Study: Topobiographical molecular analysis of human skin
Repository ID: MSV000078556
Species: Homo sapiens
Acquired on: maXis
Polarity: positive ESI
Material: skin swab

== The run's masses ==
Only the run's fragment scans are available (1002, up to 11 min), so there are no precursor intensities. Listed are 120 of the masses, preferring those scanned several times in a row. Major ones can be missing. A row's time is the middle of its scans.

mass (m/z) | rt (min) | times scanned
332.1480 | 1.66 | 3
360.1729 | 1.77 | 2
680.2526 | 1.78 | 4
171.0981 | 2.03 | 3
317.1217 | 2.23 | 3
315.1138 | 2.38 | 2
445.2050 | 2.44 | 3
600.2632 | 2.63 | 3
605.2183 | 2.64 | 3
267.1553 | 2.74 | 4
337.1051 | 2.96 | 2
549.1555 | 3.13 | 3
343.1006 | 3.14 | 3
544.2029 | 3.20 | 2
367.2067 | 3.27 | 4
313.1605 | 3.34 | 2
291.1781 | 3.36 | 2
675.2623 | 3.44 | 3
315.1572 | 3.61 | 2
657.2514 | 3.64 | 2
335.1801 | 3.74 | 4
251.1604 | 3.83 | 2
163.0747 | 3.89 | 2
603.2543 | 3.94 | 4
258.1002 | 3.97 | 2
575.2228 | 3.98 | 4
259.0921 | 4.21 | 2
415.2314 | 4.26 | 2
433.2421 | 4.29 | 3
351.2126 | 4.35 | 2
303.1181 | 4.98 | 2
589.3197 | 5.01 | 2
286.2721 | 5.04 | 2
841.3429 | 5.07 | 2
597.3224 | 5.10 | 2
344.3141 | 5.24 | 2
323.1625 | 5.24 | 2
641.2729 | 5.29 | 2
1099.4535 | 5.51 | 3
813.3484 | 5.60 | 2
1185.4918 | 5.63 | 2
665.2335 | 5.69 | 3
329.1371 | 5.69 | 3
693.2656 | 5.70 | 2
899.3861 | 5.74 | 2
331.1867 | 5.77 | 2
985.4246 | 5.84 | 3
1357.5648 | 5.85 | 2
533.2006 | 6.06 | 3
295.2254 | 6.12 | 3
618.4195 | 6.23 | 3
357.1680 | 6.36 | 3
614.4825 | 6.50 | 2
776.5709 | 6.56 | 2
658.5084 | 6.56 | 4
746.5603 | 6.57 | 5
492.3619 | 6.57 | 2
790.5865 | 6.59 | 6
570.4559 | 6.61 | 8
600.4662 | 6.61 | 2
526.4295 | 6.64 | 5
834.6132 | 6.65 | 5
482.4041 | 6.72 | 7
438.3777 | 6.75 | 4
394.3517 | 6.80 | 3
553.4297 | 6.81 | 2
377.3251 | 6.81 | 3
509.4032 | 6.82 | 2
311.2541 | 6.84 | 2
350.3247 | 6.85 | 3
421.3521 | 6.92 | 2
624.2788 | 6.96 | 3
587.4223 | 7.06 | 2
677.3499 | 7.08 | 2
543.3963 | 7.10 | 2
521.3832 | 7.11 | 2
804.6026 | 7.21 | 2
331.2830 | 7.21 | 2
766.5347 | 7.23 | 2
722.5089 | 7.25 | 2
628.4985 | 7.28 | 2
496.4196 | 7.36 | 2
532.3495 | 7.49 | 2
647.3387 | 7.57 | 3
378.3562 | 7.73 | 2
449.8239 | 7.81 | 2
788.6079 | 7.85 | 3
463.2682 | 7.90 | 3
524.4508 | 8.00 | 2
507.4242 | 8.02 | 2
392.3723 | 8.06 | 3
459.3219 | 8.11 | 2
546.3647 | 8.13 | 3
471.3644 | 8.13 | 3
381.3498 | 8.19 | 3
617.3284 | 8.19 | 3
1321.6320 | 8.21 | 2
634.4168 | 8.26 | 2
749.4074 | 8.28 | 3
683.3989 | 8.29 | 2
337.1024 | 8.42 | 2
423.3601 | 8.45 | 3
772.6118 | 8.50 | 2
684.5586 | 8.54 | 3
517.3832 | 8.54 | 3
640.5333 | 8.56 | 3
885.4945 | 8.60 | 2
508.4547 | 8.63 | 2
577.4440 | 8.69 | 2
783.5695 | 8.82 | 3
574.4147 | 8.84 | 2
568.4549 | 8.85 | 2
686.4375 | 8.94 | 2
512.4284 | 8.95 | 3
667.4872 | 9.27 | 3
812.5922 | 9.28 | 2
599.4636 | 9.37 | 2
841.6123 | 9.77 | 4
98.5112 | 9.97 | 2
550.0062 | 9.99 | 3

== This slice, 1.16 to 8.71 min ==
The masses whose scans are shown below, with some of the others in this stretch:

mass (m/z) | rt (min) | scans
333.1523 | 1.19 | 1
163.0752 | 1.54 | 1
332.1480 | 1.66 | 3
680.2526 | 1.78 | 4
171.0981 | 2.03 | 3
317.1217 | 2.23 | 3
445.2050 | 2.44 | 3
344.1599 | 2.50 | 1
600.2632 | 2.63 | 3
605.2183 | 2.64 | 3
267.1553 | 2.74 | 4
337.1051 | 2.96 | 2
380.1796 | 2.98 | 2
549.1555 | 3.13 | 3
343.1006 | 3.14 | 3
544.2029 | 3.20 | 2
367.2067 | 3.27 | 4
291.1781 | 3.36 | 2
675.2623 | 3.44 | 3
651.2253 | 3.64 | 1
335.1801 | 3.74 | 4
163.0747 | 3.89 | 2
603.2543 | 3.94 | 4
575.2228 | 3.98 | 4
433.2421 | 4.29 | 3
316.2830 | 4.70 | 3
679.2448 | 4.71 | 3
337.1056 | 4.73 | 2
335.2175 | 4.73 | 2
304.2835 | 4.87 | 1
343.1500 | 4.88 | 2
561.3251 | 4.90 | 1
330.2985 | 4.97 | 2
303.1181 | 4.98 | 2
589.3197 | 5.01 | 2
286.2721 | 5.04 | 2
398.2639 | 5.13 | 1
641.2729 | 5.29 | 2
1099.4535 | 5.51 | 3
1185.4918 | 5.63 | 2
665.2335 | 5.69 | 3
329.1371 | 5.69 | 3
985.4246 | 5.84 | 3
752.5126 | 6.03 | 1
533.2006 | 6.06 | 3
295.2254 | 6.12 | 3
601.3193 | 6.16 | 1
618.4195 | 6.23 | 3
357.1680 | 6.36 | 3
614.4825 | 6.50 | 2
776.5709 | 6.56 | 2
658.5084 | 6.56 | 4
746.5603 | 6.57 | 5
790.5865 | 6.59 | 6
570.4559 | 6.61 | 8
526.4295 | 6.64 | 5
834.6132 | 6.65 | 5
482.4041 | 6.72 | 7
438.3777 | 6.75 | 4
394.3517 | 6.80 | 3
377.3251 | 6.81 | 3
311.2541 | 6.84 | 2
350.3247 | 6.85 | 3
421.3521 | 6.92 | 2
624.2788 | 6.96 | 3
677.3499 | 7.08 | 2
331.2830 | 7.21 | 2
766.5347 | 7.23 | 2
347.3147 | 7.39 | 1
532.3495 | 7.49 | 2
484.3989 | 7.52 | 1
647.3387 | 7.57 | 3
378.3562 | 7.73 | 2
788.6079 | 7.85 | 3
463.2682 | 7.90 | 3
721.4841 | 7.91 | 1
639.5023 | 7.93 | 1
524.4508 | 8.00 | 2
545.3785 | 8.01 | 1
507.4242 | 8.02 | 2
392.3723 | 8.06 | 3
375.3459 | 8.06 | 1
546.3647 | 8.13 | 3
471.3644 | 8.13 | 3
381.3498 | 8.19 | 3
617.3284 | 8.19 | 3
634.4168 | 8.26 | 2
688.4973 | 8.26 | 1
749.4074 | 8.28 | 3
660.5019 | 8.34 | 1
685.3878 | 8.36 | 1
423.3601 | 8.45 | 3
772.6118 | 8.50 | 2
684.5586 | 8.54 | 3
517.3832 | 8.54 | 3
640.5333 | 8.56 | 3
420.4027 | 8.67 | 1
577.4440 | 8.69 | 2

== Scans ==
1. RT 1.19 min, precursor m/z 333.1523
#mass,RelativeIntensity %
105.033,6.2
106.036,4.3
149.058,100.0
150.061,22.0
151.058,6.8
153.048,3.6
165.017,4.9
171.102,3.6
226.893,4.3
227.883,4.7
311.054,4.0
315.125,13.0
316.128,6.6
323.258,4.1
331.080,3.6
Tentatively Diethylene glycol dibenzoate, O=C(OCCOCCOC(=O)c1ccccc1)c1ccccc1 (C18H18O5, [M+NH4]+). What was isolated is the M+1 isotope of that ion.

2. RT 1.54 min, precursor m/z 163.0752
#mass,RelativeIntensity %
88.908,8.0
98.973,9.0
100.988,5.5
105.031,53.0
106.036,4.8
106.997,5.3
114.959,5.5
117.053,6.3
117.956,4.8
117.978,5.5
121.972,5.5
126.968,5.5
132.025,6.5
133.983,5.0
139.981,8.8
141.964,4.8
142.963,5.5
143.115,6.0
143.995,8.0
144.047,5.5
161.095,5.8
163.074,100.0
Tentative composition C10H11O2+. This scan alone may not settle the call.

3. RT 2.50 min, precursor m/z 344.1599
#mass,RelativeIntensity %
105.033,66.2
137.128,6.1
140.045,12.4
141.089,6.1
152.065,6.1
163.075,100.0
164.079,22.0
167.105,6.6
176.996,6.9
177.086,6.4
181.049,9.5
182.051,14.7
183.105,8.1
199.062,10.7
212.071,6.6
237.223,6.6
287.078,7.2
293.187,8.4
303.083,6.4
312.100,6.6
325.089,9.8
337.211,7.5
Tentative composition C18H22N3O4+.
Peaks:
- 212.071 C13H10NO2+
- 181.049 C9H9O4+
- 177.086 C6H13N2O4+
- 167.105 C10H15O2+
- 163.075 C10H11O2+
- 152.065 C3H10N3O4+
- 140.045 C5H6N3O2+
- 105.033 C7H5O+

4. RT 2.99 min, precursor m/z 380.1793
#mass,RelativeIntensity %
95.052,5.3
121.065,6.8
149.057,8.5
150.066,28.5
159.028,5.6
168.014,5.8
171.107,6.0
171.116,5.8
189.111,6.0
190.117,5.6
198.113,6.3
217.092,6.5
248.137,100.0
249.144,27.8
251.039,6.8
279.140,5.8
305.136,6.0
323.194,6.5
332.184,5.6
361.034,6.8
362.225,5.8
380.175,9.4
Ion C18H26N3O6+, likely [M+H]+ of C18H25N3O6; structure open. This scan alone may not settle the call.
Peaks:
- 305.136 C17H21O5+ (loss of CH5N3O)
- 249.144 C10H21N2O5+
- 248.137 C13H18N3O2+
- 190.117 C7H16N3O3+
- 189.111 C9H17O4+
- 171.116 C13H15+
- 159.028 C6H7O5+
- 150.066 C7H8N3O+
- 121.065 C8H9O+
Ranked candidates for C18H25N3O6 [M+H]+:
- CCCCCC(=O)Cc1cnc2ccn(C3OC(CO)C(O)C3O)c(=O)n12 0.33
- none of these 0.67

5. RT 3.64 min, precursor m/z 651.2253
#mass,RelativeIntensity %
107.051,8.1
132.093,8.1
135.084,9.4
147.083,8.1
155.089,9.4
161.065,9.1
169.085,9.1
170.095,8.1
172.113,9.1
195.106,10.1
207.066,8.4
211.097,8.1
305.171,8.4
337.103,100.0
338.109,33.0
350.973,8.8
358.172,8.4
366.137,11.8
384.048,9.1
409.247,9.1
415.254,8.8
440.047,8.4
Tentatively Diethylene glycol dibenzoate, O=C(OCCOCCOC(=O)c1ccccc1)c1ccccc1 (C18H18O5, [2M+Na]+). This ion alone may not settle the call.
Peaks:
- 211.097 C11H15O4+
- 207.066 C11H11O4+
- 169.085 C9H13O3+

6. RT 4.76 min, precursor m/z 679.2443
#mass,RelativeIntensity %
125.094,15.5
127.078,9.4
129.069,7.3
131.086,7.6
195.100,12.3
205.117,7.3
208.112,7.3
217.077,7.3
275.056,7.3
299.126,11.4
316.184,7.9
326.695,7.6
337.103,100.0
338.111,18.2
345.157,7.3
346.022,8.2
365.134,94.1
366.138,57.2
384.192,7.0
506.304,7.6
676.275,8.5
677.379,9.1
Tentative composition C35H35N8O5S+.
Peaks:
- 131.086 C10H11+
- 129.069 C10H9+
Ranked candidates for C35H34N8O5S [M+H]+:
- [C-]#[N+]C(=Cc1cc2c(s1)-c1ccc(N(C)CCOC(=O)NCc3ccc(COc4nc(N)nc5nc[nH]c45)cc3)cc1C2(C)C)C(=O)OC 0.29
- COC(=O)C(C#N)=Cc1cc2c(s1)-c1ccc(N(C)CCOC(=O)NCc3ccc(COc4nc(N)nc5nc[nH]c45)cc3)cc1C2(C)C 0.08
- none of these 0.63

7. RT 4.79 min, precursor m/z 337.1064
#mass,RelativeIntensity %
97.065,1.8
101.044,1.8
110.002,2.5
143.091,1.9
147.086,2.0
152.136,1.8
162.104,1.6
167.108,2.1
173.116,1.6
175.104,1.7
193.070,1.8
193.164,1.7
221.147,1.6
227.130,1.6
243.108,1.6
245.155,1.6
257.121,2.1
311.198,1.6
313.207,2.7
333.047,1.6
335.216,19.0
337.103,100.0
Tentative composition C18H18NaO5+. This ion alone may not settle the call.

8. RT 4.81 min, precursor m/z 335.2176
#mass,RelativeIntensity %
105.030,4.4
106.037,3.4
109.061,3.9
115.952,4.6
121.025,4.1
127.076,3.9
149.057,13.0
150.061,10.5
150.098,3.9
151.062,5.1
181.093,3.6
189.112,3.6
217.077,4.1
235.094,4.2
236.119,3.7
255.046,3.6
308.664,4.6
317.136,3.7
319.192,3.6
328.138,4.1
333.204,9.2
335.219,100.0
Tentative composition C20H31O4+. This scan alone may not settle the call.

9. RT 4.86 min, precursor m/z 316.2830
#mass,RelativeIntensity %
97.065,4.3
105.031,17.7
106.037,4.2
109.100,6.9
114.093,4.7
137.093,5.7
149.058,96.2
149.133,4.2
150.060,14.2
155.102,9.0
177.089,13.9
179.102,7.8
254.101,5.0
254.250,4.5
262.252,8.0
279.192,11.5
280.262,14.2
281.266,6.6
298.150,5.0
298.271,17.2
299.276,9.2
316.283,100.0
Tentative composition C18H38NO3+.

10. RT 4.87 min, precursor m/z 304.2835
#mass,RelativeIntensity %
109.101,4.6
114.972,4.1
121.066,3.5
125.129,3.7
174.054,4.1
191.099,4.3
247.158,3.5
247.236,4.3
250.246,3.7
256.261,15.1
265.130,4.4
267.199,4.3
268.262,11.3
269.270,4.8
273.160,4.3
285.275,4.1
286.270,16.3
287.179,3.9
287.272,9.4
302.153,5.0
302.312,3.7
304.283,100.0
Tentative composition C17H38NO3+. This scan alone may not settle the call.

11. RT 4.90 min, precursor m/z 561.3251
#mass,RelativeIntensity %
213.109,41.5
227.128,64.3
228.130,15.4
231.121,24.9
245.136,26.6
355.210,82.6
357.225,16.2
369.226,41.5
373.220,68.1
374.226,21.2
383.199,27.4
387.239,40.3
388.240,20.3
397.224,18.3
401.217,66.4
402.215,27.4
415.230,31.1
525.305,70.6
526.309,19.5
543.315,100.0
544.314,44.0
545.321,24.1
Tentative composition C28H49O11+.
Peaks:
- 543.315 C28H47O10+ (loss of H2O)
- 525.305 C28H45O9+ (loss of 2 H2O)
- 415.230 C21H35O8+
- 401.217 C20H33O8+
- 397.224 C21H33O7+
- 387.239 C20H35O7+
- 373.220 C19H33O7+
- 369.226 C20H33O6+
- 357.225 C19H33O6+
- 355.210 C19H31O6+
- 245.136 C12H21O5+
- 231.121 C11H19O5+
- 227.128 C12H19O4+
- 213.109 C11H17O4+

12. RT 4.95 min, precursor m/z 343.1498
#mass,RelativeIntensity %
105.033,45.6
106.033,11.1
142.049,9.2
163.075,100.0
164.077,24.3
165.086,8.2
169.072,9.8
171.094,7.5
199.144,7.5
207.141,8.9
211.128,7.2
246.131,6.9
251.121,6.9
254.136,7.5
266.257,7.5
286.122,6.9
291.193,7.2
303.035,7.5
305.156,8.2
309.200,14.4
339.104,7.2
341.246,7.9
Tentatively Di(propylene glycol) dibenzoate, CC(COCC(C)OC(=O)c1ccccc1)OC(=O)c1ccccc1 or a related isomer (C20H22O5, [M+H]+). This scan alone may not settle the call.
Peaks:
- 163.075 C10H11O2+
- 105.033 C7H5O+
Ranked candidates for C20H22O5 [M+H]+:
- Di(propylene glycol) dibenzoate, CC(COCC(C)OC(=O)c1ccccc1)OC(=O)c1ccccc1 0.35
- 3-(3-benzoyloxypropoxy)propyl benzoate, O=C(OCCCOCCCOC(=O)c1ccccc1)c1ccccc1 0.07
- 2-(2-benzoyloxypropoxy)propyl benzoate, CC(COC(=O)c1ccccc1)OCC(C)OC(=O)c1ccccc1 0.07
- none of these 0.51

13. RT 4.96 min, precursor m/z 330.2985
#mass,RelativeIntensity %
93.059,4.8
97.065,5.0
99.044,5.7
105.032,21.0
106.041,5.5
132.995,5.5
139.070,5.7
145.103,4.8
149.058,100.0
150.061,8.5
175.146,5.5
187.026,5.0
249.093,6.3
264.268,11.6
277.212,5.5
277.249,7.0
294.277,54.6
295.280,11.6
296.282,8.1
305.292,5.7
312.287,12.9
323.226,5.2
Tentative composition C19H40NO3+.

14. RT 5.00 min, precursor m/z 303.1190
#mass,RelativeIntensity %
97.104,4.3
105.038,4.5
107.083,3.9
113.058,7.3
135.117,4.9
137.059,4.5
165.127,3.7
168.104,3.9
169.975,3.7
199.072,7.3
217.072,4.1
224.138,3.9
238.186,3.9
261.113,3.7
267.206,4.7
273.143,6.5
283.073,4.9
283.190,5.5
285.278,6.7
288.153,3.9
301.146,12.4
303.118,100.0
Tentative composition C15H20NaO5+. This ion alone may not settle the call.

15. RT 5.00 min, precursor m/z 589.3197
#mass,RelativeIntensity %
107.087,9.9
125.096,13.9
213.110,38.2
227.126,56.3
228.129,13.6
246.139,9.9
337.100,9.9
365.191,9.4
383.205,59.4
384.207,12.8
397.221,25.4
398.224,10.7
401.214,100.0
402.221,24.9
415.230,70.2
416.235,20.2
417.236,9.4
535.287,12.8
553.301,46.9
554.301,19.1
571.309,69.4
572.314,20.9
Tentative composition C29H49O12+.
Peaks:
- 571.309 C29H47O11+ (loss of H2O)
- 553.301 C29H45O10+ (loss of 2 H2O)
- 535.287 C29H43O9+ (loss of 3 H2O)
- 415.230 C21H35O8+
- 401.214 C20H33O8+
- 397.221 C21H33O7+
- 383.205 C20H31O7+
- 365.191 C20H29O6+
- 227.126 C12H19O4+
- 213.110 C11H17O4+
- 125.096 C8H13O+
- 107.087 C8H11+

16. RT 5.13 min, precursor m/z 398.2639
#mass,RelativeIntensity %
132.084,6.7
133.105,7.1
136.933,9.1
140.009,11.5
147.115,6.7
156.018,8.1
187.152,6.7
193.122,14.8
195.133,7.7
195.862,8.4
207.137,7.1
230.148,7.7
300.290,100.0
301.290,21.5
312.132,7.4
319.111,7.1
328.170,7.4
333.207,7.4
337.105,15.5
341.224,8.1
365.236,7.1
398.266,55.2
Likely the lipid SPBP 18:0;O3 (C18H40NO6P, [M+H]+).
Peaks:
- 398.266 C18H41NO6P+ precursor
- 300.290 C18H38NO2+ (loss of H3PO4)
- 207.137 C13H19O2+
- 193.122 C12H17O2+
- 147.115 C11H15+
- 140.009 C2H7NO4P+

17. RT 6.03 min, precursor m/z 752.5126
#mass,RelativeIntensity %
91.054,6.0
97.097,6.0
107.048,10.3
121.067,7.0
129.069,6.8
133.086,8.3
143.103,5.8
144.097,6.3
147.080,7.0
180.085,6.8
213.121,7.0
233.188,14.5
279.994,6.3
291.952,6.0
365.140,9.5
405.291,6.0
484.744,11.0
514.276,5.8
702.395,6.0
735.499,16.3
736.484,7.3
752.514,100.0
Tentative composition C38H74NO13+. This spectrum alone may not be enough to confirm it.
Peaks:
- 752.514 C38H74NO13+ precursor
- 736.484 C37H70NO13+ (loss of CH4)
- 279.994 C7H6NO11+
- 233.188 C16H25O+
- 180.085 C6H14NO5+
- 147.080 C10H11O+
- 133.086 C6H13O3+
- 129.069 C10H9+
- 107.048 C7H7O+
- 91.054 C7H7+

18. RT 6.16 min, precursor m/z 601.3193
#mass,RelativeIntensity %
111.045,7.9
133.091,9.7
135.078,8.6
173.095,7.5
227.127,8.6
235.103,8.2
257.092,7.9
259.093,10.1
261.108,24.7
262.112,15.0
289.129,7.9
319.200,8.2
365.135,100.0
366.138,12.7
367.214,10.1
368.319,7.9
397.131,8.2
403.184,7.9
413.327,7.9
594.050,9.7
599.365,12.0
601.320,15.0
Tentative composition C30H49O12+. This scan alone may not settle the call. Some main peaks are unassigned, so the spectrum may be mixed.

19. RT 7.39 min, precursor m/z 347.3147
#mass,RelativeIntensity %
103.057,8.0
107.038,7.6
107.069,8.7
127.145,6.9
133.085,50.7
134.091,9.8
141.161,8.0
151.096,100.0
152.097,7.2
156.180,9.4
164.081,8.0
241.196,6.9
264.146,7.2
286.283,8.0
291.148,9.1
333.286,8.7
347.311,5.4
Tentative composition C20H43O4+. This ion alone may not settle the call.
Peaks:
- 347.311 C20H43O4+ precursor
- 151.096 C6H15O4+
- 141.161 C10H21+
- 107.069 C4H11O3+

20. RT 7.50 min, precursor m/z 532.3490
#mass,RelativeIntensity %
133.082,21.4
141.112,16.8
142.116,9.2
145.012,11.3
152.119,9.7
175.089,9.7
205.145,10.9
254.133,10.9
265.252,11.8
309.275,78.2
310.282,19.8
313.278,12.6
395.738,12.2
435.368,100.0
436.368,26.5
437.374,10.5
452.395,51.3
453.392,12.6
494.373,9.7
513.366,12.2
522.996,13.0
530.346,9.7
Tentative composition C24H54NO9S+. This scan alone may not settle the call.

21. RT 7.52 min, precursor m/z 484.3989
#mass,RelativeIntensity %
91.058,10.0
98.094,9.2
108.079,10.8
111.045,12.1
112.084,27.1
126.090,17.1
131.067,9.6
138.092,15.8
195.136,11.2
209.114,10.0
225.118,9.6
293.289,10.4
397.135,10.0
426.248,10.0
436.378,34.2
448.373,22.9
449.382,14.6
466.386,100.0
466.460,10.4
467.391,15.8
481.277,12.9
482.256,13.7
Tentative composition C28H54NO5+.
Peaks:
- 466.386 C28H52NO4+ (loss of H2O)
- 448.373 C28H50NO3+ (loss of 2 H2O)
- 436.378 C27H50NO3+ (loss of CH4O2)
- 209.114 C12H17O3+
- 195.136 C12H19O2+
- 138.092 C8H12NO+
- 126.090 C7H12NO+
- 111.045 C6H7O2+
- 108.079 C7H10N+
- 98.094 C6H12N+

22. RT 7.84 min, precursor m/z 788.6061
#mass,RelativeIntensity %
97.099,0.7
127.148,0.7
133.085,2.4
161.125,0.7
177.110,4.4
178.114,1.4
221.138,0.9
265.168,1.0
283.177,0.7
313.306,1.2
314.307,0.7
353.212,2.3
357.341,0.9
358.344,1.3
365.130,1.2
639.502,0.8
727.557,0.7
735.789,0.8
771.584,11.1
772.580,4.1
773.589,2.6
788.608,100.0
Ion formula C40H86NO13+; adduct and structure open.
Peaks:
- 788.608 C40H86NO13+ precursor
- 772.580 C39H82NO13+ (loss of CH4)
- 771.584 C40H83O13+ (loss of NH3)
- 727.557 C38H79O12+ (loss of C2H7NO)
- 639.502 C34H71O10+
- 358.344 C25H44N+
- 314.307 C19H40NO2+
- 313.306 C20H41O2+
- 221.138 C10H21O5+
- 177.110 C8H17O4+
- 133.085 C6H13O3+
- 127.148 C9H19+

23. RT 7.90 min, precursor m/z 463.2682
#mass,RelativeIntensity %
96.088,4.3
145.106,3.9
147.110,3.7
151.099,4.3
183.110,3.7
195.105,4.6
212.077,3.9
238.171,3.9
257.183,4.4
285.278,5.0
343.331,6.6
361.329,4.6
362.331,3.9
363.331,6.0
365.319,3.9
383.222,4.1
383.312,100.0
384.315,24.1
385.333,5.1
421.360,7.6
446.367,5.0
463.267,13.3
Tentative composition C21H44NaO7S+.
Peaks:
- 463.267 C21H44NaO7S+ precursor
- 383.312 C21H44NaO4+ (loss of SO3)
- 285.278 C18H37O2+
- 195.105 C8H19O3S+
Ranked candidates for C21H44O7S [M+Na]+:
- 2-[2-(2-pentadecoxyethoxy)ethoxy]ethyl hydrogen sulfate, CCCCCCCCCCCCCCCOCCOCCOCCOS(=O)(=O)O 0.38
- none of these 0.62

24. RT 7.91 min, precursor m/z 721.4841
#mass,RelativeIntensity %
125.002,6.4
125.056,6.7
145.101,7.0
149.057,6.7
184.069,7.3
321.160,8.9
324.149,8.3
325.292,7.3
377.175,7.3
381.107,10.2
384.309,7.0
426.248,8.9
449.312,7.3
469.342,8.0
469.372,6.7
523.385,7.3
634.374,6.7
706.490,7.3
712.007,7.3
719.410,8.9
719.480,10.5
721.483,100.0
Ion formula C36H74KO11+; adduct and structure open. This ion alone may not settle the call.

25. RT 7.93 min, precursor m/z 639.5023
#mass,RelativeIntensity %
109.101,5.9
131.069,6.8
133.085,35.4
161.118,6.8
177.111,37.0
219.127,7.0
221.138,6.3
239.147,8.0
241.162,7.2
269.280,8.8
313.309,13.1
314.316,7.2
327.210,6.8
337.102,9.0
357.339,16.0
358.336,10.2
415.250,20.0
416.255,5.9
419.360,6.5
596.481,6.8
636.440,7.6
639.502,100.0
Tentative composition C34H71O10+.
Peaks:
- 639.502 C34H71O10+ precursor
- 415.250 C18H39O10+
- 313.309 C20H41O2+
- 269.280 C18H37O+
- 239.147 C10H23O6+
- 161.118 C8H17O3+
- 131.069 C6H11O3+
- 109.101 C8H13+
Ranked candidates for C34H70O10 [M+H]+:
- CCCCCCCCCCCCCCCCOCCOCCOCCOCCOCCOCCOCCOCCOCCO 0.29
- CC(C)(C)OCCCCCCCCCCCCCCOCCOCCOCCOCCOCCOCCOCCOCCO 0.04
- none of these 0.67

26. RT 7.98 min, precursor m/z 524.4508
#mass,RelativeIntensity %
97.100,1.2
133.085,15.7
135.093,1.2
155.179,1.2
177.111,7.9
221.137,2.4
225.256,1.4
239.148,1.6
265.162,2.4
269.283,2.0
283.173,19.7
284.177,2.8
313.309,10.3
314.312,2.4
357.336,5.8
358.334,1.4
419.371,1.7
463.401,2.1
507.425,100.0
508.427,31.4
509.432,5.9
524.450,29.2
Tentatively CCCCCCCCCCCCCCCCOCCOCCOCCOCCOCCOCCO or a related isomer (C28H58O7, [M+NH4]+). Class: Organooxygen compounds.
Peaks:
- 524.450 C28H62NO7+ precursor
- 507.425 C28H59O7+ (loss of NH3)
- 283.173 C12H27O7+

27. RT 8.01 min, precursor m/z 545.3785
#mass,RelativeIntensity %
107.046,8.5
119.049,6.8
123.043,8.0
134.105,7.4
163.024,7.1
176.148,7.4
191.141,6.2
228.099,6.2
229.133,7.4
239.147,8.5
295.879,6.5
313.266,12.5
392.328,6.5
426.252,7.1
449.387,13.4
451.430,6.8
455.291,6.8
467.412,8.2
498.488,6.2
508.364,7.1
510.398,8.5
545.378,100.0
Elutes with scan 26, and the two masses fit one molecule, C28H58O7, as [M+NH4]+ there and [M+K]+ here. The ion is then C28H58KO7+.

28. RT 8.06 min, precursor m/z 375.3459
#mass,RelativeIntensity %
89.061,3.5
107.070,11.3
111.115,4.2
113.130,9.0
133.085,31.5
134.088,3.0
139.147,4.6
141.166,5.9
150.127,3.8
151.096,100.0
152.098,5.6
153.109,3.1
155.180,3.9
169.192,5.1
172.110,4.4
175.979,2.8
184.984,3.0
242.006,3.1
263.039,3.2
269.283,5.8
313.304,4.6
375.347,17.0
Tentatively 2-[2-(2-hexadecoxyethoxy)ethoxy]ethanol, CCCCCCCCCCCCCCCCOCCOCCOCCO or a related isomer (C22H46O4, [M+H]+). Class: Organooxygen compounds.
Peaks:
- 375.347 C22H47O4+ precursor
- 269.283 C18H37O+
- 169.192 C12H25+
- 151.096 C6H15O4+
- 139.147 C10H19+
- 113.130 C8H17+
- 111.115 C8H15+
- 107.070 C4H11O3+

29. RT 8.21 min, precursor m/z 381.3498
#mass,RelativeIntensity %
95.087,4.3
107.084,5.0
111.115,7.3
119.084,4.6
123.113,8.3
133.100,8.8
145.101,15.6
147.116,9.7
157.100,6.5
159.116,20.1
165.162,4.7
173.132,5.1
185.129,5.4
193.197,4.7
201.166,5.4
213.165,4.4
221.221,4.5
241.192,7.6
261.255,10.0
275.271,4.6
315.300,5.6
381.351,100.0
Ion formula C28H45+; adduct and structure open.
Peaks:
- 381.351 C28H45+ precursor
- 315.300 C23H39+ (loss of C5H6)
- 275.271 C20H35+
- 261.255 C19H33+
- 241.192 C18H25+
- 213.165 C16H21+
- 173.132 C13H17+
- 165.162 C12H21+
- 159.116 C12H15+
- 157.100 C12H13+
- 147.116 C11H15+
- 145.101 C11H13+
- 133.100 C10H13+
- 119.084 C9H11+
- 111.115 C8H15+
- 107.084 C8H11+
- 95.087 C7H11+

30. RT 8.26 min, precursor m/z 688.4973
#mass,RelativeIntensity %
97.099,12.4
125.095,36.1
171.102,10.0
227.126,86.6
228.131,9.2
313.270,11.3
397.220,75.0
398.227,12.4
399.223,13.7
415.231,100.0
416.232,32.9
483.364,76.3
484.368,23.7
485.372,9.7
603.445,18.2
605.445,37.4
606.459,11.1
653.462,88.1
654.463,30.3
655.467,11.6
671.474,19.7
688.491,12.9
Ion formula C37H70NO10+; adduct and structure open. Class: Glycerolipids.
Peaks:
- 688.491 C37H70NO10+ precursor
- 671.474 C37H67O10+ (loss of NH3)
- 653.462 C37H65O9+ (loss of H2O + NH3)
- 606.459 C32H64NO9+ (loss of C5H6O)
- 603.445 C33H63O9+ (loss of C4H7NO)
- 483.364 C28H51O6+
- 415.231 C21H35O8+
- 313.270 C19H37O3+
- 227.126 C12H19O4+
- 171.102 C9H15O3+
- 125.095 C8H13O+
- 97.099 C7H13+

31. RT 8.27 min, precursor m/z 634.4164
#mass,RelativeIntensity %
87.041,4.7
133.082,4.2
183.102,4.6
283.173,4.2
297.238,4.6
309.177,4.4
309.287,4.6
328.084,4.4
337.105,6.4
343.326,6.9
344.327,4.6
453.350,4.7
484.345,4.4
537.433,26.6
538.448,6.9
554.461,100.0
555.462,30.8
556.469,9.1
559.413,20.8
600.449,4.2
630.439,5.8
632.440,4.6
Tentative composition C29H64NO11S+. This scan alone may not settle the call.

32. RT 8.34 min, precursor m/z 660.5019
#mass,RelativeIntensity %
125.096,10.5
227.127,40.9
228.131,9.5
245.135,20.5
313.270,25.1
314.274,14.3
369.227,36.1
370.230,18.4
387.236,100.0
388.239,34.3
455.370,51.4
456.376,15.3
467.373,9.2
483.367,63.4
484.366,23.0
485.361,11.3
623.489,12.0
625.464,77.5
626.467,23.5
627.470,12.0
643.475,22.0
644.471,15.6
Ion C36H70NO9+, likely [M+NH4]+ of C36H66O9; structure open.
Peaks:
- 644.471 C35H66NO9+ (loss of CH4)
- 643.475 C36H67O9+ (loss of NH3)
- 625.464 C36H65O8+ (loss of H2O + NH3)
- 483.367 C28H51O6+
- 467.373 C28H51O5+
- 455.370 C27H51O5+
- 387.236 C20H35O7+
- 313.270 C19H37O3+
- 245.135 C12H21O5+
- 227.127 C12H19O4+
- 125.096 C8H13O+

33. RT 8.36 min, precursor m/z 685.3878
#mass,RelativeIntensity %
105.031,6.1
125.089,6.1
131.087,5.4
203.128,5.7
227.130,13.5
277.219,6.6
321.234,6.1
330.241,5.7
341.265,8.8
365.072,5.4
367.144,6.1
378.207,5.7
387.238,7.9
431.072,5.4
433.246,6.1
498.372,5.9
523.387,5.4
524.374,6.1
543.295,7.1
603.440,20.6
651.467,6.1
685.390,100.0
Tentative composition C37H58NaO10+. This ion alone may not settle the call.

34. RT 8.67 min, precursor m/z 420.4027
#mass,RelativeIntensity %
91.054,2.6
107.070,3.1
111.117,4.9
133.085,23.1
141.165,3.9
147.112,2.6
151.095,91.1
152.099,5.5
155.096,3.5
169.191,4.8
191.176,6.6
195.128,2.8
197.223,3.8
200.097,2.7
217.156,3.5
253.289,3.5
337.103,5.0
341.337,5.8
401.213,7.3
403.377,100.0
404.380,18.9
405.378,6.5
Ion C24H54NO4+, likely [M+NH4]+ of C24H50O4; structure open.
Peaks:
- 403.377 C24H51O4+ (loss of NH3)
- 341.337 C22H45O2+
- 191.176 C14H23+
- 151.095 C6H15O4+
- 111.117 C8H15+
Ranked candidates for C24H50O4 [M+NH4]+:
- 2-[2-(2-octadecoxyethoxy)ethoxy]ethanol, CCCCCCCCCCCCCCCCCCOCCOCCOCCO 0.50
- CC(C)CCCCCCCCCCCCCCCOCCOCCOCCO (in silico) 0.03
- none of these 0.47

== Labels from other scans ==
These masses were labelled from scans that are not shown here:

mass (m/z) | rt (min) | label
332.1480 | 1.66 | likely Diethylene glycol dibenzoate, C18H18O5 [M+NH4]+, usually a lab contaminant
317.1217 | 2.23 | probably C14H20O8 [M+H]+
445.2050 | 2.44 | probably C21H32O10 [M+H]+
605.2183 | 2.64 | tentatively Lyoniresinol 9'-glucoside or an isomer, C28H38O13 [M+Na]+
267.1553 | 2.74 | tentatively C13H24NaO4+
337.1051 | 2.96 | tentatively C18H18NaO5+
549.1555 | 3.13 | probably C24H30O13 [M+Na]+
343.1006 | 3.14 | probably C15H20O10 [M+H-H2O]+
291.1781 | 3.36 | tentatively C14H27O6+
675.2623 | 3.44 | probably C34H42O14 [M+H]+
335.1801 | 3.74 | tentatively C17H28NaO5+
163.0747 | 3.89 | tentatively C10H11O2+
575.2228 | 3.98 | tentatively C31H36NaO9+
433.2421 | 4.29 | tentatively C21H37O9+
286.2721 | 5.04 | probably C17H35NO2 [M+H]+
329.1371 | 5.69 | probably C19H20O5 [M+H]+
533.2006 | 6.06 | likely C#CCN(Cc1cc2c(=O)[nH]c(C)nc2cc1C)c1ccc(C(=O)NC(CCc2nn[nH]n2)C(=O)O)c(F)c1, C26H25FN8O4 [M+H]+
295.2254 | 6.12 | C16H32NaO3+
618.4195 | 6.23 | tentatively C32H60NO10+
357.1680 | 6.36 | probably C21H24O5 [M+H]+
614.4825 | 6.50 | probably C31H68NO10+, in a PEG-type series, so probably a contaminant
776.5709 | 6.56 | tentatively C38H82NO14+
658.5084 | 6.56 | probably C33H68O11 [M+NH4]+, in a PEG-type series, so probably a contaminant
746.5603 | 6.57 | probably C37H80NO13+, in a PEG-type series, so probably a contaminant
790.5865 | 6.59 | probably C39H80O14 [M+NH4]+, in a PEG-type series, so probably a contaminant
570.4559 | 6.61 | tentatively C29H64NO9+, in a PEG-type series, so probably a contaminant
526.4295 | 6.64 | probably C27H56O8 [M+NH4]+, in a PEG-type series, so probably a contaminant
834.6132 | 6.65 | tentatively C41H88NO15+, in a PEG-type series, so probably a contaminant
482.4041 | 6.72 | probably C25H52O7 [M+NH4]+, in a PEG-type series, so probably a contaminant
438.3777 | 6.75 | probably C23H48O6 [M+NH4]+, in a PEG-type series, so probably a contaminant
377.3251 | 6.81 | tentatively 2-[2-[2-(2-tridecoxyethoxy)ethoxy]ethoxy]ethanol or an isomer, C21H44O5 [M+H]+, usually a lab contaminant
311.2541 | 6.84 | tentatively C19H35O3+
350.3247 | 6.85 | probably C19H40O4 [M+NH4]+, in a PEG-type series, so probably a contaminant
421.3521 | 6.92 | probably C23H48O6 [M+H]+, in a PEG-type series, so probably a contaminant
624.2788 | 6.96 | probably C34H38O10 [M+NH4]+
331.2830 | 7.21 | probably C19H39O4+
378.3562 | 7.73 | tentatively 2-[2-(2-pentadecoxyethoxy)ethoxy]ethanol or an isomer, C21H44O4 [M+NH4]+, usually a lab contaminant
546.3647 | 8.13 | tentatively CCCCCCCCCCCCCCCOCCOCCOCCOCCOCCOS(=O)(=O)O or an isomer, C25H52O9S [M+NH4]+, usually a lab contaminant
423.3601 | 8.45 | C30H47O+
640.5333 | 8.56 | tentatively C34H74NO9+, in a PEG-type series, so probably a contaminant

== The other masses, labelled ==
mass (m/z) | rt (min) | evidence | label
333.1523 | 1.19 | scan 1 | perhaps an isotope peak of C18H22NO5+
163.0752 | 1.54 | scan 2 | tentatively C10H11O2+
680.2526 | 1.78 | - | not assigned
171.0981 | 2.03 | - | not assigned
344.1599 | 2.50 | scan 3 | tentatively C18H22N3O4+
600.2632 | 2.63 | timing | probably [M+NH4]+ of the molecule that gives 605.2183 (tentatively Lyoniresinol 9'-glucoside or an isomer)
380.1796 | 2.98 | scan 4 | probably C18H25N3O6 [M+H]+
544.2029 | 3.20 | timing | probably [M+NH4]+ of the molecule that gives 549.1555 (C24H30O13)
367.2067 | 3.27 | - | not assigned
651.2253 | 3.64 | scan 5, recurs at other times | tentatively Diethylene glycol dibenzoate, C18H18O5 [2M+Na]+, usually a lab contaminant (perhaps background, or a peak's tail)
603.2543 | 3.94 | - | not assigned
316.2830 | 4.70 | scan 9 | tentatively C18H38NO3+
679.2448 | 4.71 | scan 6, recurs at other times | tentatively C35H35N8O5S+ (perhaps background, or a peak's tail)
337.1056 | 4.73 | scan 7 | tentatively C18H18NaO5+
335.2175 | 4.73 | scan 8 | tentatively C20H31O4+
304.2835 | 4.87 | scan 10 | tentatively C17H38NO3+
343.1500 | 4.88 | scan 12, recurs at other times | tentatively Di(propylene glycol) dibenzoate or an isomer, C20H22O5 [M+H]+, usually a lab contaminant (perhaps background, or a peak's tail)
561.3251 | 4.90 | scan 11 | tentatively C28H49O11+
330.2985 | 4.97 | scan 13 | tentatively C19H40NO3+
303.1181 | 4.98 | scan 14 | tentatively C15H20NaO5+
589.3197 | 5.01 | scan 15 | tentatively C29H49O12+
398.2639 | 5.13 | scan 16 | likely SPBP 18:0;O3, C18H40NO6P [M+H]+
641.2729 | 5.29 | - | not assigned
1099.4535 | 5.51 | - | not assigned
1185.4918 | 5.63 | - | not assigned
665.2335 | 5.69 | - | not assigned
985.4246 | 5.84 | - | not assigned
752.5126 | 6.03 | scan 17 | tentatively C38H74NO13+
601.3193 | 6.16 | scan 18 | tentatively C30H49O12+ (the spectrum may be mixed)
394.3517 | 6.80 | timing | probably [M+NH4]+ of the molecule that gives 377.3251 (C21H44O5), usually a lab contaminant
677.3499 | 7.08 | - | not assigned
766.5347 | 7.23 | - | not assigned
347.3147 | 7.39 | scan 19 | tentatively C20H43O4+
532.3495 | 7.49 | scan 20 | tentatively C24H54NO9S+
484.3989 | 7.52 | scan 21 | tentatively C28H54NO5+
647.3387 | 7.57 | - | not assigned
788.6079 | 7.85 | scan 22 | C40H86NO13+
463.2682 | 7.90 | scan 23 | tentatively C21H44NaO7S+
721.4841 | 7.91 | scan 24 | probably C36H74KO11+
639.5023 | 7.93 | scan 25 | tentatively C34H71O10+
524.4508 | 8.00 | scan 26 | tentatively CCCCCCCCCCCCCCCCOCCOCCOCCOCCOCCOCCO or an isomer, C28H58O7 [M+NH4]+, usually a lab contaminant
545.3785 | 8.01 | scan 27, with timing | probably [M+K]+ of the molecule that gives 524.4508 (tentatively CCCCCCCCCCCCCCCCOCCOCCOCCOCCOCCOCCO or an isomer), usually a lab contaminant
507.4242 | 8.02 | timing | probably [M+H]+ of the molecule that gives 524.4508 (tentatively CCCCCCCCCCCCCCCCOCCOCCOCCOCCOCCOCCO or an isomer), usually a lab contaminant
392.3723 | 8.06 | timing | probably [M+NH4]+ of the molecule that gives 375.3459 (tentatively 2-[2-(2-hexadecoxyethoxy)ethoxy]ethanol or an isomer), usually a lab contaminant
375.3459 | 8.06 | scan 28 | tentatively 2-[2-(2-hexadecoxyethoxy)ethoxy]ethanol or an isomer, C22H46O4 [M+H]+, usually a lab contaminant
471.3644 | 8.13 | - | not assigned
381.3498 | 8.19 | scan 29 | C28H45+
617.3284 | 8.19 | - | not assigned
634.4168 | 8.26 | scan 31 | tentatively C29H64NO11S+, in a PEG-type series, so probably a contaminant
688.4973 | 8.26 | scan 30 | C37H70NO10+
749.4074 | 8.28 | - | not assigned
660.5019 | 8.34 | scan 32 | probably C36H66O9 [M+NH4]+
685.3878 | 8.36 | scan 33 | tentatively C37H58NaO10+
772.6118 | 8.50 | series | probably a PEG-type polymer or detergent, in a series 44.026 Da apart in neutral mass
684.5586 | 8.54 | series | probably a PEG-type polymer or detergent, in a series 44.026 Da apart in neutral mass
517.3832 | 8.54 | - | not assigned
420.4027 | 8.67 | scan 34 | probably C24H50O4 [M+NH4]+
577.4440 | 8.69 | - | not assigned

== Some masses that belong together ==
- At 2.64 min, 2 masses probably come from one molecule, tentatively Lyoniresinol 9'-glucoside or an isomer (C28H38O13): 605.2183 [M+Na]+ and 600.2632 [M+NH4]+.
- At 3.13 min, 2 masses probably come from one molecule, C24H30O13: 549.1555 [M+Na]+ and 544.2029 [M+NH4]+.
- At 6.81 min, 2 masses probably come from one molecule, tentatively 2-[2-[2-(2-tridecoxyethoxy)ethoxy]ethoxy]ethanol or an isomer (C21H44O5), usually a lab contaminant: 377.3251 [M+H]+ and 394.3517 [M+NH4]+.
- At 8.00 min, 3 masses probably come from one molecule, tentatively CCCCCCCCCCCCCCCCOCCOCCOCCOCCOCCOCCO or an isomer (C28H58O7), usually a lab contaminant: 524.4508 [M+NH4]+, 507.4242 [M+H]+ and 545.3785 [M+K]+.
- At 8.06 min, 2 masses probably come from one molecule, tentatively 2-[2-(2-hexadecoxyethoxy)ethoxy]ethanol or an isomer (C22H46O4), usually a lab contaminant: 375.3459 [M+H]+ and 392.3723 [M+NH4]+.